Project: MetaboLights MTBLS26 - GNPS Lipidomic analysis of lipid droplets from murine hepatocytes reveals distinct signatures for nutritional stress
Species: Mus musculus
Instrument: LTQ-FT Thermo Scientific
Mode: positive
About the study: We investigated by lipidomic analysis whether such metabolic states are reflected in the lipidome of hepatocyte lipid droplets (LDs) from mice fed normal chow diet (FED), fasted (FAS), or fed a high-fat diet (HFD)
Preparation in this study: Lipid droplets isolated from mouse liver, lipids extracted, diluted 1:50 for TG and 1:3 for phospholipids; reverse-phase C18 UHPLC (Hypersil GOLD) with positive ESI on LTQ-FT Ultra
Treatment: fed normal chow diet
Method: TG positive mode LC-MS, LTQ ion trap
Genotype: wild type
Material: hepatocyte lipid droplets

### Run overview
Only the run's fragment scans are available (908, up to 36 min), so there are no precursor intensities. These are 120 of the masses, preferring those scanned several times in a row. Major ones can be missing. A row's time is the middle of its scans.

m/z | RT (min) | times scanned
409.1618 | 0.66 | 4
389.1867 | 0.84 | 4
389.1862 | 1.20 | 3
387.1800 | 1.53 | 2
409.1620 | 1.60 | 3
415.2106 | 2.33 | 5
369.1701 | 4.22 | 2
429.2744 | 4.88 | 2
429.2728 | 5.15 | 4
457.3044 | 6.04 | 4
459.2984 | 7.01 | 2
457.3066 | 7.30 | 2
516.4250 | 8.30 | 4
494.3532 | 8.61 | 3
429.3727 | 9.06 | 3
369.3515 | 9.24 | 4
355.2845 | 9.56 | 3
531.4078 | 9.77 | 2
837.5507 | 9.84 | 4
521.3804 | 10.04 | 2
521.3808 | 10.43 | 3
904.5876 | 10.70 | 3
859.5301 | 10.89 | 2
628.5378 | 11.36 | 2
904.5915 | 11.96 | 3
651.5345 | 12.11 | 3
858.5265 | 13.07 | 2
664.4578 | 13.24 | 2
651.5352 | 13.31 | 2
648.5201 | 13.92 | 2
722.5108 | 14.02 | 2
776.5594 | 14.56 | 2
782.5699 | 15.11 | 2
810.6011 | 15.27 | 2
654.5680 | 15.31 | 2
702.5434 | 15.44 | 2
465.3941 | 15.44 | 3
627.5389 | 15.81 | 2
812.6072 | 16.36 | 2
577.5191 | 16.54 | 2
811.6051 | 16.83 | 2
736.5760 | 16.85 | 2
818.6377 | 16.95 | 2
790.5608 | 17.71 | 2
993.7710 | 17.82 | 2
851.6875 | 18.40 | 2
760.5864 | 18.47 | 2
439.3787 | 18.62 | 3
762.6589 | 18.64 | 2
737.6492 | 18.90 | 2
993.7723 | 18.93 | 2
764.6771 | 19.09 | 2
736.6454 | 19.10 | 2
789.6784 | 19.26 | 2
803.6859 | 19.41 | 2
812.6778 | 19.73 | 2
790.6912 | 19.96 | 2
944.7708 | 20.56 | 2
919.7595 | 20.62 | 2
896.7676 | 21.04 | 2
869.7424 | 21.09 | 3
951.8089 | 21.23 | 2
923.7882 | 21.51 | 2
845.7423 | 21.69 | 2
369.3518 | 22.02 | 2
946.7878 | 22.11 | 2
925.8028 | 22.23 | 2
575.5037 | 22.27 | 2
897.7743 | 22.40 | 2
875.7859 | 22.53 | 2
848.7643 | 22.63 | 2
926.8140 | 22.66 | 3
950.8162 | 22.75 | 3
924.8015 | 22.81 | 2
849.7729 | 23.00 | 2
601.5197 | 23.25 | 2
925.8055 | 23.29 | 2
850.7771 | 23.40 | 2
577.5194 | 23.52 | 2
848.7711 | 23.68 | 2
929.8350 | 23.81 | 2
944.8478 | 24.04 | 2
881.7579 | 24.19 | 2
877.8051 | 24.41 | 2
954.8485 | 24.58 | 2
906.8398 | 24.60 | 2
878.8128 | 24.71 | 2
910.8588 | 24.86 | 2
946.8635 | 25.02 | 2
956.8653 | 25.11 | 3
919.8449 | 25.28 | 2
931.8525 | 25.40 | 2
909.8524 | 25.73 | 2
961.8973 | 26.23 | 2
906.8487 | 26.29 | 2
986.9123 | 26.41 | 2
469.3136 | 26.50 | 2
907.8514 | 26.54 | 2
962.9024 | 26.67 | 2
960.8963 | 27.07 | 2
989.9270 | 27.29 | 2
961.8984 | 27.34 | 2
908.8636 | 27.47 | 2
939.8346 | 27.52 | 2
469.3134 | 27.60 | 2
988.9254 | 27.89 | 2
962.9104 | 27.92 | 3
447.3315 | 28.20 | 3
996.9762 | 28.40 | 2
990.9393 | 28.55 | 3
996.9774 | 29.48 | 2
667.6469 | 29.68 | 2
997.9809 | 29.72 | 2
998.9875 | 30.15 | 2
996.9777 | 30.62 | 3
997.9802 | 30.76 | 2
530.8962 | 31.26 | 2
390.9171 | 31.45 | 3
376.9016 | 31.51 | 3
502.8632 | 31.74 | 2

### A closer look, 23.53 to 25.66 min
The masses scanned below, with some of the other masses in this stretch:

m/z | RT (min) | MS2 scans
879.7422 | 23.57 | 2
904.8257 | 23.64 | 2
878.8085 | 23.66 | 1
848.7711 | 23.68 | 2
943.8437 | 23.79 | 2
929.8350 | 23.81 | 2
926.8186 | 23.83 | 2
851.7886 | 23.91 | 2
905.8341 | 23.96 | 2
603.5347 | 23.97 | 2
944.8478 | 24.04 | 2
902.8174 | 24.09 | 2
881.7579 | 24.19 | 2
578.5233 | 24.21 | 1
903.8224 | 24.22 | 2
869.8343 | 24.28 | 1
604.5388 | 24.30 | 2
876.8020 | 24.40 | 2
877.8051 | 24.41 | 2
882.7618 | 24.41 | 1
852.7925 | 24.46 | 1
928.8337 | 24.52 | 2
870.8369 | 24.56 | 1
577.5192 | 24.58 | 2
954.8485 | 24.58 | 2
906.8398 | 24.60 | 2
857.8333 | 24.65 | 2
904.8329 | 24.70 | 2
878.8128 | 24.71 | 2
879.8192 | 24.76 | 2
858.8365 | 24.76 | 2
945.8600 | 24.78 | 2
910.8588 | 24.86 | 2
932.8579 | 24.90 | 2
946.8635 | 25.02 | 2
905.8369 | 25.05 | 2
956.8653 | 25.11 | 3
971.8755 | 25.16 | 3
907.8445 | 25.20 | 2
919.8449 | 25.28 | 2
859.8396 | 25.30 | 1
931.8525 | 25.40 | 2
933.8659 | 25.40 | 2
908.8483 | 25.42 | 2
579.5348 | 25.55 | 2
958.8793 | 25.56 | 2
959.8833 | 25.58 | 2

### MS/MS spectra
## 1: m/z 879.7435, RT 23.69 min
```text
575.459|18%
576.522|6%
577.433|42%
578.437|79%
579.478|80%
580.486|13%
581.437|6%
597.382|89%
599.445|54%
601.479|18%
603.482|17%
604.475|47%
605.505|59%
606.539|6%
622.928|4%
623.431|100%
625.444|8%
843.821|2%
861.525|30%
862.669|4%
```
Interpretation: Tentative composition C57H99O6+. Some main peaks are unassigned, so the spectrum may be mixed.

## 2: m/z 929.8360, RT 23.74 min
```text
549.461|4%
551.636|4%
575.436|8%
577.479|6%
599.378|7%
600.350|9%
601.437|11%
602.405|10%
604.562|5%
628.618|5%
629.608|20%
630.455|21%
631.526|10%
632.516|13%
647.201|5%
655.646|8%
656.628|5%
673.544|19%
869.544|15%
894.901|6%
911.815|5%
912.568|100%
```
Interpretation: Tentative composition C59H110NO6+. The selected precursor is its M+1 isotope peak.

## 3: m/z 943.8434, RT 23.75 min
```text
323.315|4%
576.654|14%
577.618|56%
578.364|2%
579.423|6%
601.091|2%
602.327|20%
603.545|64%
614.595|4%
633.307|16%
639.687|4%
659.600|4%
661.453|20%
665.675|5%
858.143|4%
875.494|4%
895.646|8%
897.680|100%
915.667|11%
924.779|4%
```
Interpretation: Tentative composition C59H111N2O6+. Another ion of the same compound would help confirm this. Some main peaks are unassigned, so the spectrum may be mixed.

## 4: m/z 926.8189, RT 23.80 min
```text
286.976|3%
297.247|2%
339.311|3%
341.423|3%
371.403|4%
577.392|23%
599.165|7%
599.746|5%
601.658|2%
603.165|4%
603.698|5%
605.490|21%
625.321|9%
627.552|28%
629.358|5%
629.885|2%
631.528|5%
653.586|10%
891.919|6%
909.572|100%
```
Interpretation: Tentative composition C59H108NO6+. Some main peaks are unassigned, so the spectrum may be mixed.

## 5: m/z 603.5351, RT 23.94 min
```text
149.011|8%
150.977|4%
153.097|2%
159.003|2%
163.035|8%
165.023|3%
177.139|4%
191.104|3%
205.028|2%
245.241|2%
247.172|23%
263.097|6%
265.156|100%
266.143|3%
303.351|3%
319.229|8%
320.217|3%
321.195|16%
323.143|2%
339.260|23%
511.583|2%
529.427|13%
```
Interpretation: Tentative composition C39H71O4+.

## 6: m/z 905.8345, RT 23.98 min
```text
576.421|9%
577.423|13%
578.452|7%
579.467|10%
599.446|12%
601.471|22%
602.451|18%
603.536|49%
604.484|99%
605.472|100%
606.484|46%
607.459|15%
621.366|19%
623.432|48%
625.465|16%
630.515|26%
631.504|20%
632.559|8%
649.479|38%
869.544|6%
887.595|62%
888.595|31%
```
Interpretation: Tentative composition C57H110NO6+. The selected precursor is its M+1 isotope peak.

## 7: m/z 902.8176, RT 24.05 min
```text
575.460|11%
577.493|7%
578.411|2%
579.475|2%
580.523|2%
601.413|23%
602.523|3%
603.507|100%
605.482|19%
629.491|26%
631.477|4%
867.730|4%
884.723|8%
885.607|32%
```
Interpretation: Tentative composition C57H108NO6+. Some main peaks are unassigned, so the spectrum may be mixed.

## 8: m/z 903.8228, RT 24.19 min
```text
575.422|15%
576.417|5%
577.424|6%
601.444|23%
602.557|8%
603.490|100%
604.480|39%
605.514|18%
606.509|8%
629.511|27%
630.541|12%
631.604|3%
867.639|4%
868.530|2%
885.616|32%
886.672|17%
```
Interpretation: Tentative composition C57H108NO6+. The selected precursor is its M+1 isotope peak.

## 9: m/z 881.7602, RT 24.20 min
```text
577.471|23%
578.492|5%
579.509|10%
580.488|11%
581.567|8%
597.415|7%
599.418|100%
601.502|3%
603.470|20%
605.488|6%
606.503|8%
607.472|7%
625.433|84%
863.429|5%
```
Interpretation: Tentative composition C57H101O6+. Another ion of the same compound would help confirm this. Some main peaks are unassigned, so the spectrum may be mixed.

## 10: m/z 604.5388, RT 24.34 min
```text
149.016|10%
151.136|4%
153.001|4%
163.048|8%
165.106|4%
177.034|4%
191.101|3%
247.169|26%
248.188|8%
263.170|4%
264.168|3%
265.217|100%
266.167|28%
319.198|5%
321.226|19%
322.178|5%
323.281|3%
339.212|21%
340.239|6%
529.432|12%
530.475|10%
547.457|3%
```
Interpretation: Tentative composition C39H71O4+. The selected precursor is its M+1 isotope peak. Confidence 0.51.

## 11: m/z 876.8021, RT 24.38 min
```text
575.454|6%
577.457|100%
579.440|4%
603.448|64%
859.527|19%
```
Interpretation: Tentative composition C55H106NO6+. This scan alone may not settle the call. Some main peaks are unassigned, so the spectrum may be mixed.

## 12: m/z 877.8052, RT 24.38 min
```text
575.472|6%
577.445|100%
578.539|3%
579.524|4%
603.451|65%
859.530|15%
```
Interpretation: Tentative composition C55H106NO6+. The selected precursor is its M+1 isotope peak.

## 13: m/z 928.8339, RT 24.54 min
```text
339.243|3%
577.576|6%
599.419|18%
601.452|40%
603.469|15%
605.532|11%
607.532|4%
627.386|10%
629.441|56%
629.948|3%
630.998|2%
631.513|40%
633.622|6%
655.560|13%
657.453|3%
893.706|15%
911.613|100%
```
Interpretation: Tentative composition C59H110NO6+. Some main peaks are unassigned, so the spectrum may be mixed.

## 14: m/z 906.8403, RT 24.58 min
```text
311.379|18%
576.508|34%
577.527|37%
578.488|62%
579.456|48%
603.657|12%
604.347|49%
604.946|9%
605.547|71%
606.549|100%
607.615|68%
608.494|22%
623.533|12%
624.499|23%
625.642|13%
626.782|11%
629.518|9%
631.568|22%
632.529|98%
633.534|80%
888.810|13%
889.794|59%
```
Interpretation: Tentative composition C57H112NO6+. Some main peaks are unassigned, so the spectrum may be mixed.

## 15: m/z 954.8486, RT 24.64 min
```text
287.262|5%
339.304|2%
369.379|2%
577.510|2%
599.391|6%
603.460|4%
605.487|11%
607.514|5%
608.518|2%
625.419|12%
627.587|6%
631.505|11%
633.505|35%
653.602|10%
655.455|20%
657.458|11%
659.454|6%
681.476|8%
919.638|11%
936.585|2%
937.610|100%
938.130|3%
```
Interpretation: Tentative composition C61H112NO6+. Some main peaks are unassigned, so the spectrum may be mixed.

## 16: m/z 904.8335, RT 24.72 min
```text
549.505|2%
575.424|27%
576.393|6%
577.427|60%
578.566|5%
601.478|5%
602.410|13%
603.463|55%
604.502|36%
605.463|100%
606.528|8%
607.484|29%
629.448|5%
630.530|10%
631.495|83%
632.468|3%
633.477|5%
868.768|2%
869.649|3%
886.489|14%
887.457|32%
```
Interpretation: Tentative composition C57H110NO6+. This scan alone may not settle the call. Some main peaks are unassigned, so the spectrum may be mixed.

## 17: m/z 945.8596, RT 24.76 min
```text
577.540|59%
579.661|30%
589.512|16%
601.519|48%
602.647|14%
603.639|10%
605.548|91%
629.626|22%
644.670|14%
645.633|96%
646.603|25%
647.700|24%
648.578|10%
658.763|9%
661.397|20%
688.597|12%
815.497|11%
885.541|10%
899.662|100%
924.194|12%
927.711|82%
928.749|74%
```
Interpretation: Tentative composition C59H113N2O6+. Another ion of the same compound would help confirm this. Confidence 0.69.
Fragment ions:
  589.512 C33H69N2O6+
  603.639 C42H83O+
  629.626 C43H81O2+
  644.670 C44H86NO+
  645.633 C42H81N2O2+
  646.603 C38H80NO6+

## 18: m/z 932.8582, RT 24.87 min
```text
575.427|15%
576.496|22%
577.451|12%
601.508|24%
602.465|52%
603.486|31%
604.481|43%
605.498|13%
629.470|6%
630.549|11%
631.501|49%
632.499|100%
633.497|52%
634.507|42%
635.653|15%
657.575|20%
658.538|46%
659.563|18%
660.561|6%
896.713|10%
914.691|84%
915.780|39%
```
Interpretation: Tentative composition C59H114NO6+. This scan alone may not settle the call. Some main peaks are unassigned, so the spectrum may be mixed.

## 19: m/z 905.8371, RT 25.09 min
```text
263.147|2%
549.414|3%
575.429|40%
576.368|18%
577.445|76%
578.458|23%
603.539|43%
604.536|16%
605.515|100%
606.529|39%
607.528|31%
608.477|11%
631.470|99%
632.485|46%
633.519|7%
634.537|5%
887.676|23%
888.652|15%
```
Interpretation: Tentative composition C57H110NO6+. The selected precursor is its M+1 isotope peak.

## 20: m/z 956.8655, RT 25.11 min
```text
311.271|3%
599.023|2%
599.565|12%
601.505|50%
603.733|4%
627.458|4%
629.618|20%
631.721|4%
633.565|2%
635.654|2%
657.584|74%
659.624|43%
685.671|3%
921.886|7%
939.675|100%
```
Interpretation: Tentative composition C61H114NO6+. Confidence 0.87. Class: Glycerolipids.
Fragment ions:
  599.565 C37H75O5+
  629.618 C43H81O2+
  657.584 C43H77O4+
  659.624 C40H83O6+

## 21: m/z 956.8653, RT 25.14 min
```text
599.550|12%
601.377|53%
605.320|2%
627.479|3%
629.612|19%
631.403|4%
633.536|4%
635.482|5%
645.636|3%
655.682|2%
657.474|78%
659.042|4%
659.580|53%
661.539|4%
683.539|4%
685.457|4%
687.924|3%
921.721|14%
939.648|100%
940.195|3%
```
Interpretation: Tentative composition C61H114NO6+. Some main peaks are unassigned, so the spectrum may be mixed.

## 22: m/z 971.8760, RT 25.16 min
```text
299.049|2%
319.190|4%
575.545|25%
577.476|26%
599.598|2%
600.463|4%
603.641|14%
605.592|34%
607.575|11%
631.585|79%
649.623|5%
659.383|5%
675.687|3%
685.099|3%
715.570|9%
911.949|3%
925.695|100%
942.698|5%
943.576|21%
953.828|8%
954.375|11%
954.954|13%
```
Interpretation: Tentative composition C61H115N2O6+. Another ion of the same compound would help confirm this. Confidence 0.66.
Fragment ions:
  319.190 C19H27O4+
  603.641 C42H83O+
  607.575 C38H75N2O3+
  631.585 C38H79O6+

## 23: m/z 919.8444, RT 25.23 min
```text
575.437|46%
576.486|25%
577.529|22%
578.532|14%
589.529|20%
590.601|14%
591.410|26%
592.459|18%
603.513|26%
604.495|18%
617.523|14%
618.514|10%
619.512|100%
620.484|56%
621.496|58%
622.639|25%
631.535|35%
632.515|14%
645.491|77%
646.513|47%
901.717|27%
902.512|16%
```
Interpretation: Tentative composition C57H111N2O6+. Another ion of the same compound would help confirm this. Some main peaks are unassigned, so the spectrum may be mixed.

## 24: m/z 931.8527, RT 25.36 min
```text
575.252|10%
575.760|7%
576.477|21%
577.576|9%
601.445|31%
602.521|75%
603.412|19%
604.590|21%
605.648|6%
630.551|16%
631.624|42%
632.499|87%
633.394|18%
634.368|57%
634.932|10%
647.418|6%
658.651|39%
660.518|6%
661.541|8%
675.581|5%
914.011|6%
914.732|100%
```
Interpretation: Tentative composition C59H112NO6+. The selected precursor is its M+1 isotope peak. Confidence 0.70.

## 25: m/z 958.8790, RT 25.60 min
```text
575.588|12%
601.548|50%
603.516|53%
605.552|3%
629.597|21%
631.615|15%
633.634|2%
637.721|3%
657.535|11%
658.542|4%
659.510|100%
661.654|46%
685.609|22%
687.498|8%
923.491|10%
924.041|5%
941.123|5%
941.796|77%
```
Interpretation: Tentative composition C61H116NO6+. Some main peaks are unassigned, so the spectrum may be mixed.

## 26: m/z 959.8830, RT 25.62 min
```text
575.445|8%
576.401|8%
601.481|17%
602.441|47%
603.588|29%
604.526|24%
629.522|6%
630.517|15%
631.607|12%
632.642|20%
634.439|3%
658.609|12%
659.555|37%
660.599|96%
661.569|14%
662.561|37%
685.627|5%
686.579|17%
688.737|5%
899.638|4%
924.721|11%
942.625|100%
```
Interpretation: Tentative composition C61H116NO6+. The selected precursor is its M+1 isotope peak. Confidence 0.86.

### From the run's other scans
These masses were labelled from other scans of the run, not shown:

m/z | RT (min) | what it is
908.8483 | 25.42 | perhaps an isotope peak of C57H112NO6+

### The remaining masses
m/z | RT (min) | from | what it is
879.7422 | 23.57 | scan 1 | tentatively C57H99O6+ (the spectrum may be mixed)
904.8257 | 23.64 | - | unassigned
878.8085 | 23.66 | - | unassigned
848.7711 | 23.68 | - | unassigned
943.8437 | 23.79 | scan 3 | tentatively C59H111N2O6+ (the spectrum may be mixed)
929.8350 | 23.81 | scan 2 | perhaps an isotope peak of C59H110NO6+
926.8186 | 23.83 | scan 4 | tentatively C59H108NO6+ (the spectrum may be mixed)
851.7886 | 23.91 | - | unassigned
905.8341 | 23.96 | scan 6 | perhaps an isotope peak of C57H110NO6+
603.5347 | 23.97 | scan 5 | tentatively C39H71O4+
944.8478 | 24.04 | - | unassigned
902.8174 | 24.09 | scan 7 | tentatively C57H108NO6+ (the spectrum may be mixed)
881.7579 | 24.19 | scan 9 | tentatively C57H101O6+ (the spectrum may be mixed)
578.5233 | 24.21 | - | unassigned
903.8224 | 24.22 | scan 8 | perhaps an isotope peak of C57H108NO6+
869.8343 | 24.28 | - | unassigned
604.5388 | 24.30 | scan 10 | perhaps an isotope peak of C39H71O4+
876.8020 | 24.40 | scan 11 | tentatively C55H106NO6+ (the spectrum may be mixed)
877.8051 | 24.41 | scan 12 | perhaps an isotope peak of C55H106NO6+
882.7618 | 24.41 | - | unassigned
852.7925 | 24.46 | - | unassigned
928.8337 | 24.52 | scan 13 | tentatively C59H110NO6+ (the spectrum may be mixed)
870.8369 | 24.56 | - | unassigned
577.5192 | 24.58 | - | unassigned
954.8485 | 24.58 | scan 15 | tentatively C61H112NO6+ (the spectrum may be mixed)
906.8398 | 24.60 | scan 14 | tentatively C57H112NO6+ (the spectrum may be mixed)
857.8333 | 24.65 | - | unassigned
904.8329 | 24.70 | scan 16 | tentatively C57H110NO6+ (the spectrum may be mixed)
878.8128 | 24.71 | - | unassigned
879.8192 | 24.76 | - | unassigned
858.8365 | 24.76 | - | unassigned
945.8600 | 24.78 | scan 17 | tentatively C59H113N2O6+
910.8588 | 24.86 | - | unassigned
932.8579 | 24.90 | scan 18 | tentatively C59H114NO6+ (the spectrum may be mixed)
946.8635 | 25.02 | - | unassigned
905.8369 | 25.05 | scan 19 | perhaps an isotope peak of C57H110NO6+
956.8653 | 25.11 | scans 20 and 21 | tentatively C61H114NO6+
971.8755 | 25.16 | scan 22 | tentatively C61H115N2O6+
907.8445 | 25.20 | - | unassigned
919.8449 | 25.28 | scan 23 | tentatively C57H111N2O6+ (the spectrum may be mixed)
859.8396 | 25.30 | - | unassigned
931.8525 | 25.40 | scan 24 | perhaps an isotope peak of C59H112NO6+
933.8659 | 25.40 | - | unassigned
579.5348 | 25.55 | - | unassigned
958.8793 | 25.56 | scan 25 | tentatively C61H116NO6+ (the spectrum may be mixed)
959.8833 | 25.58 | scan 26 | perhaps an isotope peak of C61H116NO6+